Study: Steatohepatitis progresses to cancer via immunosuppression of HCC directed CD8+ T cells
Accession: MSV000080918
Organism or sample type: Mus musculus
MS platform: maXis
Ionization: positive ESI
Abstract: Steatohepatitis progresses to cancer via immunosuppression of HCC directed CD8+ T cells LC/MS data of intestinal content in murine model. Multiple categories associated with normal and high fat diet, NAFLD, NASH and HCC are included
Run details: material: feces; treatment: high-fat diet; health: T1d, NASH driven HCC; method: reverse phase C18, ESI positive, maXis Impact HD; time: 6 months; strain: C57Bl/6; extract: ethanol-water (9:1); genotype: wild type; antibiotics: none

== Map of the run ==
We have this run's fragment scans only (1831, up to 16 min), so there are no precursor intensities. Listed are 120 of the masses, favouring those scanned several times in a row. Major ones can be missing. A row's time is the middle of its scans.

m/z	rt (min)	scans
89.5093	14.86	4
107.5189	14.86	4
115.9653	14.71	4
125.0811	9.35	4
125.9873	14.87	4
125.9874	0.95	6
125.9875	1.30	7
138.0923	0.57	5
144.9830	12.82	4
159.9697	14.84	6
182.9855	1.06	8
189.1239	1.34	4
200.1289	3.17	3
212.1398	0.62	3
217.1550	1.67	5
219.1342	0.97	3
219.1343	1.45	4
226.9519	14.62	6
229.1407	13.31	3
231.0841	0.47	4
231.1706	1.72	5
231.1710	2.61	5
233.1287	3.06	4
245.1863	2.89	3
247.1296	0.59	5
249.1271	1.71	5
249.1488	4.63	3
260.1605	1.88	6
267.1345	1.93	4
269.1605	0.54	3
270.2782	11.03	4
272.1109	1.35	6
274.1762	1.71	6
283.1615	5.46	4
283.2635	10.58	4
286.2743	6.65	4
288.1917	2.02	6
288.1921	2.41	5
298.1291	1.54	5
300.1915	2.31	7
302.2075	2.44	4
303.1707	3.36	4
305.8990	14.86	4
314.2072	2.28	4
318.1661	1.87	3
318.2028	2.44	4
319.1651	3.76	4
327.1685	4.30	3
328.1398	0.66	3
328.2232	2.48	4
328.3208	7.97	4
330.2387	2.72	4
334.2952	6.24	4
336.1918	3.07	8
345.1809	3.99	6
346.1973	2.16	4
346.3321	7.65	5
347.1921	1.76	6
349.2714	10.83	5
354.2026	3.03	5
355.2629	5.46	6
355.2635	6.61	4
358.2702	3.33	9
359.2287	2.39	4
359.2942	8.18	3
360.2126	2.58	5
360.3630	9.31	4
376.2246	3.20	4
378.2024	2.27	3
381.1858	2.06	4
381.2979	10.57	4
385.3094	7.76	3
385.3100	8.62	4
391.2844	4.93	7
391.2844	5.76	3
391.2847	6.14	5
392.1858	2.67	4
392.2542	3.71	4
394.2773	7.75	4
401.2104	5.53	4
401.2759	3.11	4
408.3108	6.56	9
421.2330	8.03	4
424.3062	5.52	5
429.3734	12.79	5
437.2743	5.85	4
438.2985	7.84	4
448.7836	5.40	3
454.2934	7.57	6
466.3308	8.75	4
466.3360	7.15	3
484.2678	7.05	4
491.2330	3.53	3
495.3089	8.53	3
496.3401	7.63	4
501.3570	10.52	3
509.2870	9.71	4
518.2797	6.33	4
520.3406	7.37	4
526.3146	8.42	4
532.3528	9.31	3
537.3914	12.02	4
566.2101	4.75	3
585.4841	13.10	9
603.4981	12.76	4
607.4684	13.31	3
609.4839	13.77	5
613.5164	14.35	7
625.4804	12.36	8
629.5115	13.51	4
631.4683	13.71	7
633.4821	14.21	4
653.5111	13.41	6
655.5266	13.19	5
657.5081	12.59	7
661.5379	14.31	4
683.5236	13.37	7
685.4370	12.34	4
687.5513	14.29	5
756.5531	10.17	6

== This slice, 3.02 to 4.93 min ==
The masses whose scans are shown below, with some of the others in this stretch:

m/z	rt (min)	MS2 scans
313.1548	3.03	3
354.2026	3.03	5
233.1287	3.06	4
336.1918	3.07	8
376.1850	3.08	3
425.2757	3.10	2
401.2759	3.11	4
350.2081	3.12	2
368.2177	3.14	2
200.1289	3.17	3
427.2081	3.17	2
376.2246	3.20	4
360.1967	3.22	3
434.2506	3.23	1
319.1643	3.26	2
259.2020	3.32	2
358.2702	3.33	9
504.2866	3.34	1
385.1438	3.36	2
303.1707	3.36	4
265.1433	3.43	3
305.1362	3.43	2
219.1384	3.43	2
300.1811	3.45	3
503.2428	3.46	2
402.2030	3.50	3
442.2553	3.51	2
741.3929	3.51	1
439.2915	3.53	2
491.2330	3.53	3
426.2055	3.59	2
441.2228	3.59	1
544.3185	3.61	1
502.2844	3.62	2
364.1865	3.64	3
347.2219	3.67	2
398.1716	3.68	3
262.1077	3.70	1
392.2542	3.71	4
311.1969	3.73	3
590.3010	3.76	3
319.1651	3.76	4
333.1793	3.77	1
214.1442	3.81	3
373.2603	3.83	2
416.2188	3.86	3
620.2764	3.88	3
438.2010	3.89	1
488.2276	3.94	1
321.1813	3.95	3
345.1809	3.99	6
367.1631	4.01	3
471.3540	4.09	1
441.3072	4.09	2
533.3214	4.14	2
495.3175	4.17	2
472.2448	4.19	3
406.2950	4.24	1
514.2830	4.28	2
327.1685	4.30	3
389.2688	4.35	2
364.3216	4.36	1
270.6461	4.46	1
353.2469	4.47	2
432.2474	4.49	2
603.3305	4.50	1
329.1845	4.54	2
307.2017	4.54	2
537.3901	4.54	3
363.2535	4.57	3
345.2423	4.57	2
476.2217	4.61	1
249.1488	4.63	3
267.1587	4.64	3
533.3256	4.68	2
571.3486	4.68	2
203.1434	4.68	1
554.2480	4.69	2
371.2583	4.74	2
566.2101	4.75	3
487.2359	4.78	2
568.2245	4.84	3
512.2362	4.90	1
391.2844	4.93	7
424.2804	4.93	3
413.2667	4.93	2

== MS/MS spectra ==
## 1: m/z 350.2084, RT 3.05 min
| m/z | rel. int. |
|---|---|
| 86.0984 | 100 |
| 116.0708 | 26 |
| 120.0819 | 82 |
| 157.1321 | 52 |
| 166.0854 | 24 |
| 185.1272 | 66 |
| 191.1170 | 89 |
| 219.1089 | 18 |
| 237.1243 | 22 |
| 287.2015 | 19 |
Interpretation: Ion C18H28N3O4+, likely [M+H]+ of C18H27N3O4; structure open.

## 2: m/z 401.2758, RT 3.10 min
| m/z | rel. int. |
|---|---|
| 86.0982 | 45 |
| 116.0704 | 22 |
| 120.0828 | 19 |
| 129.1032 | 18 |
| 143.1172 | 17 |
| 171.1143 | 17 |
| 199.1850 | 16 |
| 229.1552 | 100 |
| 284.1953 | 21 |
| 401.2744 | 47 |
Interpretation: Ion C19H37N4O5+, likely [M+H]+ of C19H36N4O5; structure open. A better scan would help confirm this. Confidence 0.90.
Assigned peaks:
129.1032 = C6H13N2O+
171.1143 = C8H15N2O2+
229.1552 = C11H21N2O3+ (C8H16N2O2 lost)
401.2744 = precursor

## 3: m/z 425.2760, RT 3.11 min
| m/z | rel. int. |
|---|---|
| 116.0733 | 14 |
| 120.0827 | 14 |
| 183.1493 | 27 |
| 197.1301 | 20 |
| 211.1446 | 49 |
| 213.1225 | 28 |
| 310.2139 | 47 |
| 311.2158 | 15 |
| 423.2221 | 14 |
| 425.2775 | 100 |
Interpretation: Tentative composition C21H37N4O5+. A better scan would help confirm this. Confidence 0.77.
Assigned peaks:
197.1301 = C10H17N2O2+
211.1446 = C11H19N2O2+
310.2139 = C16H28N3O3+ (C5H9NO2 lost)
425.2775 = precursor

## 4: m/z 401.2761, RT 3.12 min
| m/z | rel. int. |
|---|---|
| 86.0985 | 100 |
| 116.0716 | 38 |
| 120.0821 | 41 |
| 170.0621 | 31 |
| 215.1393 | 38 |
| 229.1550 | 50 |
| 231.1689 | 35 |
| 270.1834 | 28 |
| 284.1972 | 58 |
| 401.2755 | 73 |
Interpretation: Fragments with one fitting formula: 120.0821 C8H10N+, 116.0716 C5H10NO2+. No formula scored well. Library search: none.

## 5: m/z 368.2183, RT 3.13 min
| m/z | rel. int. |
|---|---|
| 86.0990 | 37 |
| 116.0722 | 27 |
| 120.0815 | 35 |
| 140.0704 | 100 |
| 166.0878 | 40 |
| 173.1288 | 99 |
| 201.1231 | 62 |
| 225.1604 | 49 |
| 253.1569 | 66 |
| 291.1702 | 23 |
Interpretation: Tentative composition C18H30N3O5+. A better scan would help confirm this. Confidence 0.80.
Assigned peaks:
116.0722 = C5H10NO2+
120.0815 = C8H10N+
166.0878 = C9H12NO2+
173.1288 = C8H17N2O2+ (C10H13NO3 lost)
225.1604 = C12H21N2O2+ (C6H9NO3 lost)
253.1569 = C13H21N2O3+ (C5H9NO2 lost)

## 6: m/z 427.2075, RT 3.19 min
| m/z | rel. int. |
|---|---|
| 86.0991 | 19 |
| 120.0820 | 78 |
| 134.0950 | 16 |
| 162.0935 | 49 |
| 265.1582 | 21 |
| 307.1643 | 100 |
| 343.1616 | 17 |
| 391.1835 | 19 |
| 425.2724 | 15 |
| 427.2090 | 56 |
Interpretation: Fragments with one fitting formula: 120.0820 C8H10N+. No formula scored well. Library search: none.

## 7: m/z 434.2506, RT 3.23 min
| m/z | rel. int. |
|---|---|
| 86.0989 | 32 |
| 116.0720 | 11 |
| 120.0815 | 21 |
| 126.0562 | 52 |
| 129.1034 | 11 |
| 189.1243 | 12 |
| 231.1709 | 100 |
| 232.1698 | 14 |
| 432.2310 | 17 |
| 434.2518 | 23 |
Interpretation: Neutral losses: C8H13NO5 to 231.1709. Fragments with one fitting formula: 129.1034 C6H13N2O+, 126.0562 C6H8NO2+, 120.0815 C8H10N+, 116.0720 C5H10NO2+. No formula scored well. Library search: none.

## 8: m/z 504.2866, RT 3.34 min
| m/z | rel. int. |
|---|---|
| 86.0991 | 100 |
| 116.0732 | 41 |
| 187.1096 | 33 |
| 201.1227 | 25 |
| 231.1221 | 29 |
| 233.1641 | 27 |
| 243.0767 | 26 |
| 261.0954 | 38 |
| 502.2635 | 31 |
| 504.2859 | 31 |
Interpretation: No formula scored well. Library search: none.

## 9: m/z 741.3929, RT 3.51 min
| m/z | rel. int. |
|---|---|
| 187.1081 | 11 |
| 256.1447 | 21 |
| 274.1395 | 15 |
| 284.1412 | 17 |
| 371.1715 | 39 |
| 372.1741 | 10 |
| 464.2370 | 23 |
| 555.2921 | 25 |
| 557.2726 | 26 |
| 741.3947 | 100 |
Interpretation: Ion C36H53N8O9+, likely [M+H]+ of C36H52N8O9; structure open. Confidence 0.90. Likely class: Polypeptides.
Assigned peaks:
274.1395 = C9H18N6O4+•
284.1412 = C16H18N3O2+
557.2726 = C22H37N8O9+ (C14H16 lost)
741.3947 = precursor

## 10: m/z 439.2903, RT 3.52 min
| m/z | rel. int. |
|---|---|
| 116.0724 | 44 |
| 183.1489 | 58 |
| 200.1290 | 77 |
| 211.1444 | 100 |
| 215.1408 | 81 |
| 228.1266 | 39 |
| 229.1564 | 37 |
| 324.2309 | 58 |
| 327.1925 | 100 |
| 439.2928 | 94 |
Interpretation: Ion C22H39N4O5+, likely [M+H]+ of C22H38N4O5; structure open. Confidence 0.96. Likely class: Polypeptides.
Assigned peaks:
116.0724 = C5H10NO2+
200.1290 = C10H18NO3+
215.1408 = C10H19N2O3+
228.1266 = C14H16N2O+•
229.1564 = C11H21N2O3+
324.2309 = C17H30N3O3+ (C5H9NO2 lost)
327.1925 = C16H27N2O5+ (C6H12N2 lost)
439.2928 = precursor
Candidates for C22H38N4O5 [M+H]+, with the chance of each:
CCC(C)C(N)C(=O)N1CCCC1C(=O)NC(CC(C)C)C(=O)N1CCCC1C(=O)O (in silico), p=5%
CC(C)CC(N)C(=O)N1CCCC1C(=O)NC(CC(C)C)C(=O)N1CCCC1C(=O)O (in silico), p=4%
CCC(C)C(NC(=O)C1CCCN1C(=O)C(N)CC(C)C)C(=O)N1CCCC1C(=O)O (in silico), p=3%
not listed, p=88%

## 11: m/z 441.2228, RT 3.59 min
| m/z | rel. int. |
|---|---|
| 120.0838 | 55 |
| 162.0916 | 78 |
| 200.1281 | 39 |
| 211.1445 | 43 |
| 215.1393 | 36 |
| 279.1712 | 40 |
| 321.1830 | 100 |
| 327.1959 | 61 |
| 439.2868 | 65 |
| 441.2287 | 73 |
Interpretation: Neutral losses: C6H10O5 to 279.1712. No formula scored well. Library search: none.

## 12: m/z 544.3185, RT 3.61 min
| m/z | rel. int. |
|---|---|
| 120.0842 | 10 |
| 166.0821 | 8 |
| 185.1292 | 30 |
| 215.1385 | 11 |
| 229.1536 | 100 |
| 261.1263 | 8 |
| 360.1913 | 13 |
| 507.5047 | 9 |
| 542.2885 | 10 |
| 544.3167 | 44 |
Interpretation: No formula scored well. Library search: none.

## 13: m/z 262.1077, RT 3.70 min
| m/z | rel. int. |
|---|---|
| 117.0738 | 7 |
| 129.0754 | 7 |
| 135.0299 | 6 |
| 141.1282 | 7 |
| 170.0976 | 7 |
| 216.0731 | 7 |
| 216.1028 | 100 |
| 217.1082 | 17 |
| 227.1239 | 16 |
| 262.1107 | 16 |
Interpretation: Composition C14H16NO4+; not identified further. Confidence 0.94.
Assigned peaks:
170.0976 = C12H12N+ (C2H4O4 lost)
216.1028 = C13H14NO2+ (CH2O2 lost)
262.1107 = precursor

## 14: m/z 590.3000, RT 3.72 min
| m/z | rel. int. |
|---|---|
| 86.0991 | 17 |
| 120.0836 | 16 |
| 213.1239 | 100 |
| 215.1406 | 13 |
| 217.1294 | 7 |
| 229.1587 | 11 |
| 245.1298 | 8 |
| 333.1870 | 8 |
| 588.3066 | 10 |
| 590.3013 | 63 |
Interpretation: Ion C29H44N5O6S+, likely [M+H]+ of C29H43N5O6S; structure open. Confidence 0.84. Likely class: Polypeptides. A better scan would help confirm this.
Assigned peaks:
213.1239 = C10H17N2O3+
215.1406 = C10H19N2O3+
229.1587 = C14H19N3+•
245.1298 = C14H17N2O2+
590.3013 = precursor
Candidates for C29H43N5O6S [M+H]+, with the chance of each:
CSCCC(NC(=O)C(N)C(C)C)C(=O)NC(Cc1ccccc1)C(=O)N1CCCC1C(=O)N1CCCC1C(=O)O (in silico), p=16%
not listed, p=84%

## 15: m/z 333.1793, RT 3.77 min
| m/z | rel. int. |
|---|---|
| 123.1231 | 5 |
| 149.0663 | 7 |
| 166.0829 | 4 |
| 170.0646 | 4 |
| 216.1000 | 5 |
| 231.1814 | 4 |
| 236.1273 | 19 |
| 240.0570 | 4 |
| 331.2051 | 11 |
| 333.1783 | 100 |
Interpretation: No formula scored well. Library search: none.

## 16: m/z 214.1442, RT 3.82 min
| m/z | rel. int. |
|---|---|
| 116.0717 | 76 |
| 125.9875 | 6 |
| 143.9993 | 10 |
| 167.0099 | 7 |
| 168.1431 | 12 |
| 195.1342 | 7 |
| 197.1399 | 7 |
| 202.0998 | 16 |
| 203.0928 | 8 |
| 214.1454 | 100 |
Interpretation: Composition C11H20NO3+; not identified further. Confidence 0.99. Likely class: Carboxylic acids and derivatives.
Assigned peaks:
116.0717 = C5H10NO2+ (C6H10O lost)
214.1454 = precursor

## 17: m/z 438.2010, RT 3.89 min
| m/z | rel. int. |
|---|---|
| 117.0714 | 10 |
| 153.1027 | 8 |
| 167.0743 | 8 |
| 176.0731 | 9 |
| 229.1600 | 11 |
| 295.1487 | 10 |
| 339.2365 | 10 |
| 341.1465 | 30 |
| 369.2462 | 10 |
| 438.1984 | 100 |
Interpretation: Fragments with one fitting formula: 117.0714 C9H9+. No formula scored well. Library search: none.

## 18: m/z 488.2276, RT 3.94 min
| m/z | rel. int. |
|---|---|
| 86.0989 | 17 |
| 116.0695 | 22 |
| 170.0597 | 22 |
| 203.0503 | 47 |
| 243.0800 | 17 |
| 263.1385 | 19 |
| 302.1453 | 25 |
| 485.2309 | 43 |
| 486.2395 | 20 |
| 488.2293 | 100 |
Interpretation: No formula scored well. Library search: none.

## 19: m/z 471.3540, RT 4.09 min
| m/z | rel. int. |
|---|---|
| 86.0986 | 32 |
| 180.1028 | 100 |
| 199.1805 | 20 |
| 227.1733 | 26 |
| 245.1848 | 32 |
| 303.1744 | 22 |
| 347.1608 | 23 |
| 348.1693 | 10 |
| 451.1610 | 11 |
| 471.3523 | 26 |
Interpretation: Tentative composition C24H47N4O5+. The call may need more than this one scan.

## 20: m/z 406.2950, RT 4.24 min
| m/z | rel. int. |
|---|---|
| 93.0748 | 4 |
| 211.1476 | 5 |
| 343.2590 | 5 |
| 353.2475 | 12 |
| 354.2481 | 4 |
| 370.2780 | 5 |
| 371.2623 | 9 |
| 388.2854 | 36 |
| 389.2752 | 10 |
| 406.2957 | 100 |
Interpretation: Composition C24H40NO4+; not identified further. Confidence 0.97.
Assigned peaks:
370.2780 = C24H36NO2+ (2 H2O lost)
371.2623 = C24H35O3+ (H2O + NH3 lost)
388.2854 = C24H38NO3+ (H2O lost)
406.2957 = precursor

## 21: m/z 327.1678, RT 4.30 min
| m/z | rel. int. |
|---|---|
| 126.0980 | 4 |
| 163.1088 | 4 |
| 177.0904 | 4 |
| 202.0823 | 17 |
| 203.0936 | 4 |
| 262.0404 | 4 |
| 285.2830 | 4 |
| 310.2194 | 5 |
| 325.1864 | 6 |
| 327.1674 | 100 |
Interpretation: Fragments with one fitting formula: 163.1088 C6H15N2O3+. No formula scored well. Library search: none.

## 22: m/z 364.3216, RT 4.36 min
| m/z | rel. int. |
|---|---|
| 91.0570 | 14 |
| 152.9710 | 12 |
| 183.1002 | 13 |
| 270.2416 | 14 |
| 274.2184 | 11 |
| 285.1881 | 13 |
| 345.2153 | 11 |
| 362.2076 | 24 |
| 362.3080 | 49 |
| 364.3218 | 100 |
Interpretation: Composition C23H42NO2+; not identified further.

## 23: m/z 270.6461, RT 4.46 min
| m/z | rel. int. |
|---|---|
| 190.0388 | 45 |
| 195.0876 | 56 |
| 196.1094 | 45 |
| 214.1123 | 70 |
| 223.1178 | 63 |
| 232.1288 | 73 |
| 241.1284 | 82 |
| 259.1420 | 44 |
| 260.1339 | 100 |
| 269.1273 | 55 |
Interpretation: No formula scored well. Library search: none.

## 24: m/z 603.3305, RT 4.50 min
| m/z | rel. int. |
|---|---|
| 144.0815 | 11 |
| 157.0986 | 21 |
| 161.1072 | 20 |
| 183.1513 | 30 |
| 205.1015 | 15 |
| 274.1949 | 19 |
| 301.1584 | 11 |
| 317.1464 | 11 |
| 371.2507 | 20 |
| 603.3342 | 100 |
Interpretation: Fragments with one fitting formula: 144.0815 C10H10N+. No formula scored well. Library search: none.

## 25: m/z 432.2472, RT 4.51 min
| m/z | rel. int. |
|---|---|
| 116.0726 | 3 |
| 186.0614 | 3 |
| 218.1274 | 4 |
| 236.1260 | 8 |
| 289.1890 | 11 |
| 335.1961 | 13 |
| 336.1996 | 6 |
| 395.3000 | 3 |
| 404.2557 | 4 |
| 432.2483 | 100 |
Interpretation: Tentative composition C21H35N3NaO5+. A better scan would help confirm this. Confidence 0.81.
Assigned peaks:
218.1274 = C10H17N3NaO+
236.1260 = C8H18N3O5+ (C13H17Na lost)
335.1961 = C16H28N2NaO4+ (C5H7NO lost)
404.2557 = C20H35N3NaO4+ (CO lost)
432.2483 = precursor

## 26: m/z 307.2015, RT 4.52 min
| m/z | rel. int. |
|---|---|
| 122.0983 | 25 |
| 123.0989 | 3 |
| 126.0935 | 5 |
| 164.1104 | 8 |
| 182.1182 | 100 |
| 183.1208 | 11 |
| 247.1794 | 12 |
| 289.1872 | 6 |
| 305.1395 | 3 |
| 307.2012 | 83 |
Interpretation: Candidate ion formulas, none certain: C17H27N2O3+ 0.75. If right, neutral C17H26N2O3, [M+H]+. Under C17H27N2O3+: assigned ions: 182.1182 C10H16NO2+, 122.0983 C8H12N+. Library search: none.

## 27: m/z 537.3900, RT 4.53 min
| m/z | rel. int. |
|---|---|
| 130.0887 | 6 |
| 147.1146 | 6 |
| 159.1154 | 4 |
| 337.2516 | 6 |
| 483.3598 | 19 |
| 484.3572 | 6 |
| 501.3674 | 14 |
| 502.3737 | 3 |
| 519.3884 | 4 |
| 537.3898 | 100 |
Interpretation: Neutral losses: 3 H2O to 483.3598. No formula scored well. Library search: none.

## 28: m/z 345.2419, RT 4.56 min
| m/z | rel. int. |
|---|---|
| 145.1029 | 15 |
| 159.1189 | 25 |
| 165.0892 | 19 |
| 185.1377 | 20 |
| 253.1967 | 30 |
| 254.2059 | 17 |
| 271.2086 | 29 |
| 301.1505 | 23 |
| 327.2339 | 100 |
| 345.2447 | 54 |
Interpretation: Composition C22H33O3+; not identified further.

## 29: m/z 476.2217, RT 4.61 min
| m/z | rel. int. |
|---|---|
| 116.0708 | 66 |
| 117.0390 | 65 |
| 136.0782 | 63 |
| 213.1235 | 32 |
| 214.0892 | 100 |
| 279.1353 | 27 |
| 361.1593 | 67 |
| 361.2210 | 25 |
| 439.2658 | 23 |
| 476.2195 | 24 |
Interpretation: Fragments with one fitting formula: 116.0708 C5H10NO2+. No formula scored well. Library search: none.

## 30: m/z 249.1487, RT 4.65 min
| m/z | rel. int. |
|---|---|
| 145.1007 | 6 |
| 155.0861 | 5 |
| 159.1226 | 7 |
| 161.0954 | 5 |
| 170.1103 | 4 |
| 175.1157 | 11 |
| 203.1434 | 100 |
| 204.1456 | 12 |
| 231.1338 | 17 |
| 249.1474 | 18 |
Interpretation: Composition C15H21O3+; not identified further. Confidence 1.00.
Assigned peaks:
155.0861 = C12H11+
203.1434 = C14H19O+ (CH2O2 lost)
249.1474 = precursor

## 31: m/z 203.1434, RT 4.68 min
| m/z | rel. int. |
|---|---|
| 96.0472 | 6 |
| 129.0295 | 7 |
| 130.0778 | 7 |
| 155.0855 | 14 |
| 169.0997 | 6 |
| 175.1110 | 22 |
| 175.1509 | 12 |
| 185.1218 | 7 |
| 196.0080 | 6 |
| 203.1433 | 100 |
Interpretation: Tentative composition C14H19O+. May be an in-source fragment.

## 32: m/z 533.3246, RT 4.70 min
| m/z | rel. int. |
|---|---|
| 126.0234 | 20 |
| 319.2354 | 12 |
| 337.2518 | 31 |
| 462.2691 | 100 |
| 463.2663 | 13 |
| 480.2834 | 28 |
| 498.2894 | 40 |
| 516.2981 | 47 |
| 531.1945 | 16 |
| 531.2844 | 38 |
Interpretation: [M+NH4]+ of C26H45NO7S; a weak lead is Taurocholic acid, CC(CCC(=O)NCCS(=O)(=O)O)C1CCC2C3C(O)CC4CC(O)CCC4(C)C3CC(O)C12C or something close to it. Confidence 0.58. Likely class: Steroids and steroid derivatives.
Assigned peaks:
126.0234 = C2H8NO3S+
319.2354 = C20H33NS+•
337.2518 = C19H33N2O3+ (C7H16O4S lost)
462.2691 = C26H40NO4S+
463.2663 = C25H39N2O4S+
480.2834 = C26H42NO5S+ (2 H2O + NH3 lost)
498.2894 = C26H44NO6S+ (H2O + NH3 lost)

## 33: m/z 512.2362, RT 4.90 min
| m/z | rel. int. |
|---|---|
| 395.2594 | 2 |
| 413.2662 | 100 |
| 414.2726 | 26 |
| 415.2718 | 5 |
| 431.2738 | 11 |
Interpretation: Tentative composition C24H40NaO8S+. What was isolated is the M+1 isotope of that ion.

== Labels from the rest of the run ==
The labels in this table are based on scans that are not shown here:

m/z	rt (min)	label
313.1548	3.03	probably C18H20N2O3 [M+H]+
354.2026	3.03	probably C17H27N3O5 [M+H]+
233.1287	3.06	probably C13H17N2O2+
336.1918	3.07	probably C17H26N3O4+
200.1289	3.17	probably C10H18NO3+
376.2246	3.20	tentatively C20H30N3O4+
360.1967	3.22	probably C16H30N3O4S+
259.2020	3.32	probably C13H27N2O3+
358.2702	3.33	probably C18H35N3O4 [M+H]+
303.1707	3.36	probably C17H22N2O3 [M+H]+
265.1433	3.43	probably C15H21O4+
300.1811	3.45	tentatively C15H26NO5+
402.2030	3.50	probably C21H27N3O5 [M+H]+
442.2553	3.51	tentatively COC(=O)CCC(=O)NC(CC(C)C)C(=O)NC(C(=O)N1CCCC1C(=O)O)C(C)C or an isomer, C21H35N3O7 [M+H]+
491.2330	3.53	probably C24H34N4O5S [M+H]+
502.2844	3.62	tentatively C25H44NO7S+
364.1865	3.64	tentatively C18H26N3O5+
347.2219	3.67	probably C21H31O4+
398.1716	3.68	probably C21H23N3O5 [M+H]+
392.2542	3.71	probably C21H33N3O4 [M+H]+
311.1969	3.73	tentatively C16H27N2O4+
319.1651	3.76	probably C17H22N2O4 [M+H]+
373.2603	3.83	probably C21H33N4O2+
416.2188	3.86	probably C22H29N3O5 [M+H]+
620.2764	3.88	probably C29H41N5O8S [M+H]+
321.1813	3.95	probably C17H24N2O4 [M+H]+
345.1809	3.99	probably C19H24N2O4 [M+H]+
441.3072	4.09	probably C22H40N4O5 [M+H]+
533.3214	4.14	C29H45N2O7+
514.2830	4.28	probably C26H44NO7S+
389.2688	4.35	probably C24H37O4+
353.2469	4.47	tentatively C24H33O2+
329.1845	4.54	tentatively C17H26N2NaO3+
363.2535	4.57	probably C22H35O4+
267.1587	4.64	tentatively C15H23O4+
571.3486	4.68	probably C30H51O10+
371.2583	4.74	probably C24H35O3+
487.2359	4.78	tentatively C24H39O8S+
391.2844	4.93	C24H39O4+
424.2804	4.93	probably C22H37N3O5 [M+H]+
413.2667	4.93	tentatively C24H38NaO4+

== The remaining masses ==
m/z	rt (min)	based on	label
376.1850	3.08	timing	probably [M+Na]+ of the molecule that gives 354.2026 (C17H27N3O5)
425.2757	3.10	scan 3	tentatively C21H37N4O5+
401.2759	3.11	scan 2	probably C19H36N4O5 [M+H]+
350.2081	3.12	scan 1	probably C18H27N3O4 [M+H]+
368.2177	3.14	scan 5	tentatively C18H30N3O5+
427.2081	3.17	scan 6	not assigned
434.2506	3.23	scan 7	not assigned
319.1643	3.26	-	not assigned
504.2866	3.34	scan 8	not assigned
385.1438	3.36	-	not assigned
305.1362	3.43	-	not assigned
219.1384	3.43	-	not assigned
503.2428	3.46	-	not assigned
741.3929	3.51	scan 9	probably C36H52N8O9 [M+H]+
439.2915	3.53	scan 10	probably C22H38N4O5 [M+H]+
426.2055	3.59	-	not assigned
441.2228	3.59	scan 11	not assigned
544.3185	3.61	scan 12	not assigned
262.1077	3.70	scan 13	C14H16NO4+
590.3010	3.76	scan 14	probably C29H43N5O6S [M+H]+
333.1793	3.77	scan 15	not assigned
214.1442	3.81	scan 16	C11H20NO3+
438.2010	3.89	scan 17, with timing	probably [M+Na]+ of the molecule that gives 416.2188 (C22H29N3O5)
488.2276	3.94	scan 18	not assigned
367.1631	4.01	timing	probably [M+Na]+ of the molecule that gives 345.1809 (C19H24N2O4)
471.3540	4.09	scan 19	tentatively C24H47N4O5+
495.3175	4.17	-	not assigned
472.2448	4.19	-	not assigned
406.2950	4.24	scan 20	C24H40NO4+
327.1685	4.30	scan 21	not assigned
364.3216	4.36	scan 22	probably C23H42NO2+
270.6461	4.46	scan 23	not assigned
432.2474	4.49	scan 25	tentatively C21H35N3NaO5+
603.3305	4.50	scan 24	not assigned
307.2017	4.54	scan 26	not assigned
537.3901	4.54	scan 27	not assigned
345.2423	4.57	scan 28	probably C22H33O3+
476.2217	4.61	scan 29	not assigned
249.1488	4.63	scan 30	C15H21O3+
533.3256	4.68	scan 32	tentatively Taurocholic acid or an isomer, C26H45NO7S [M+NH4]+
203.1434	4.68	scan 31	tentatively C14H19O+
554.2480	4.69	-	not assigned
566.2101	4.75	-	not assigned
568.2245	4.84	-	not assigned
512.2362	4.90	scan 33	perhaps an isotope peak of C24H40NaO8S+

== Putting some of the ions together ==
- At 3.03 min, 2 masses probably come from one molecule, C17H27N3O5: 354.2026 [M+H]+ and 376.1850 [M+Na]+.
- At 3.86 min, 2 masses probably come from one molecule, C22H29N3O5: 416.2188 [M+H]+ and 438.2010 [M+Na]+.
- At 3.99 min, 2 masses probably come from one molecule, C19H24N2O4: 345.1809 [M+H]+ and 367.1631 [M+Na]+.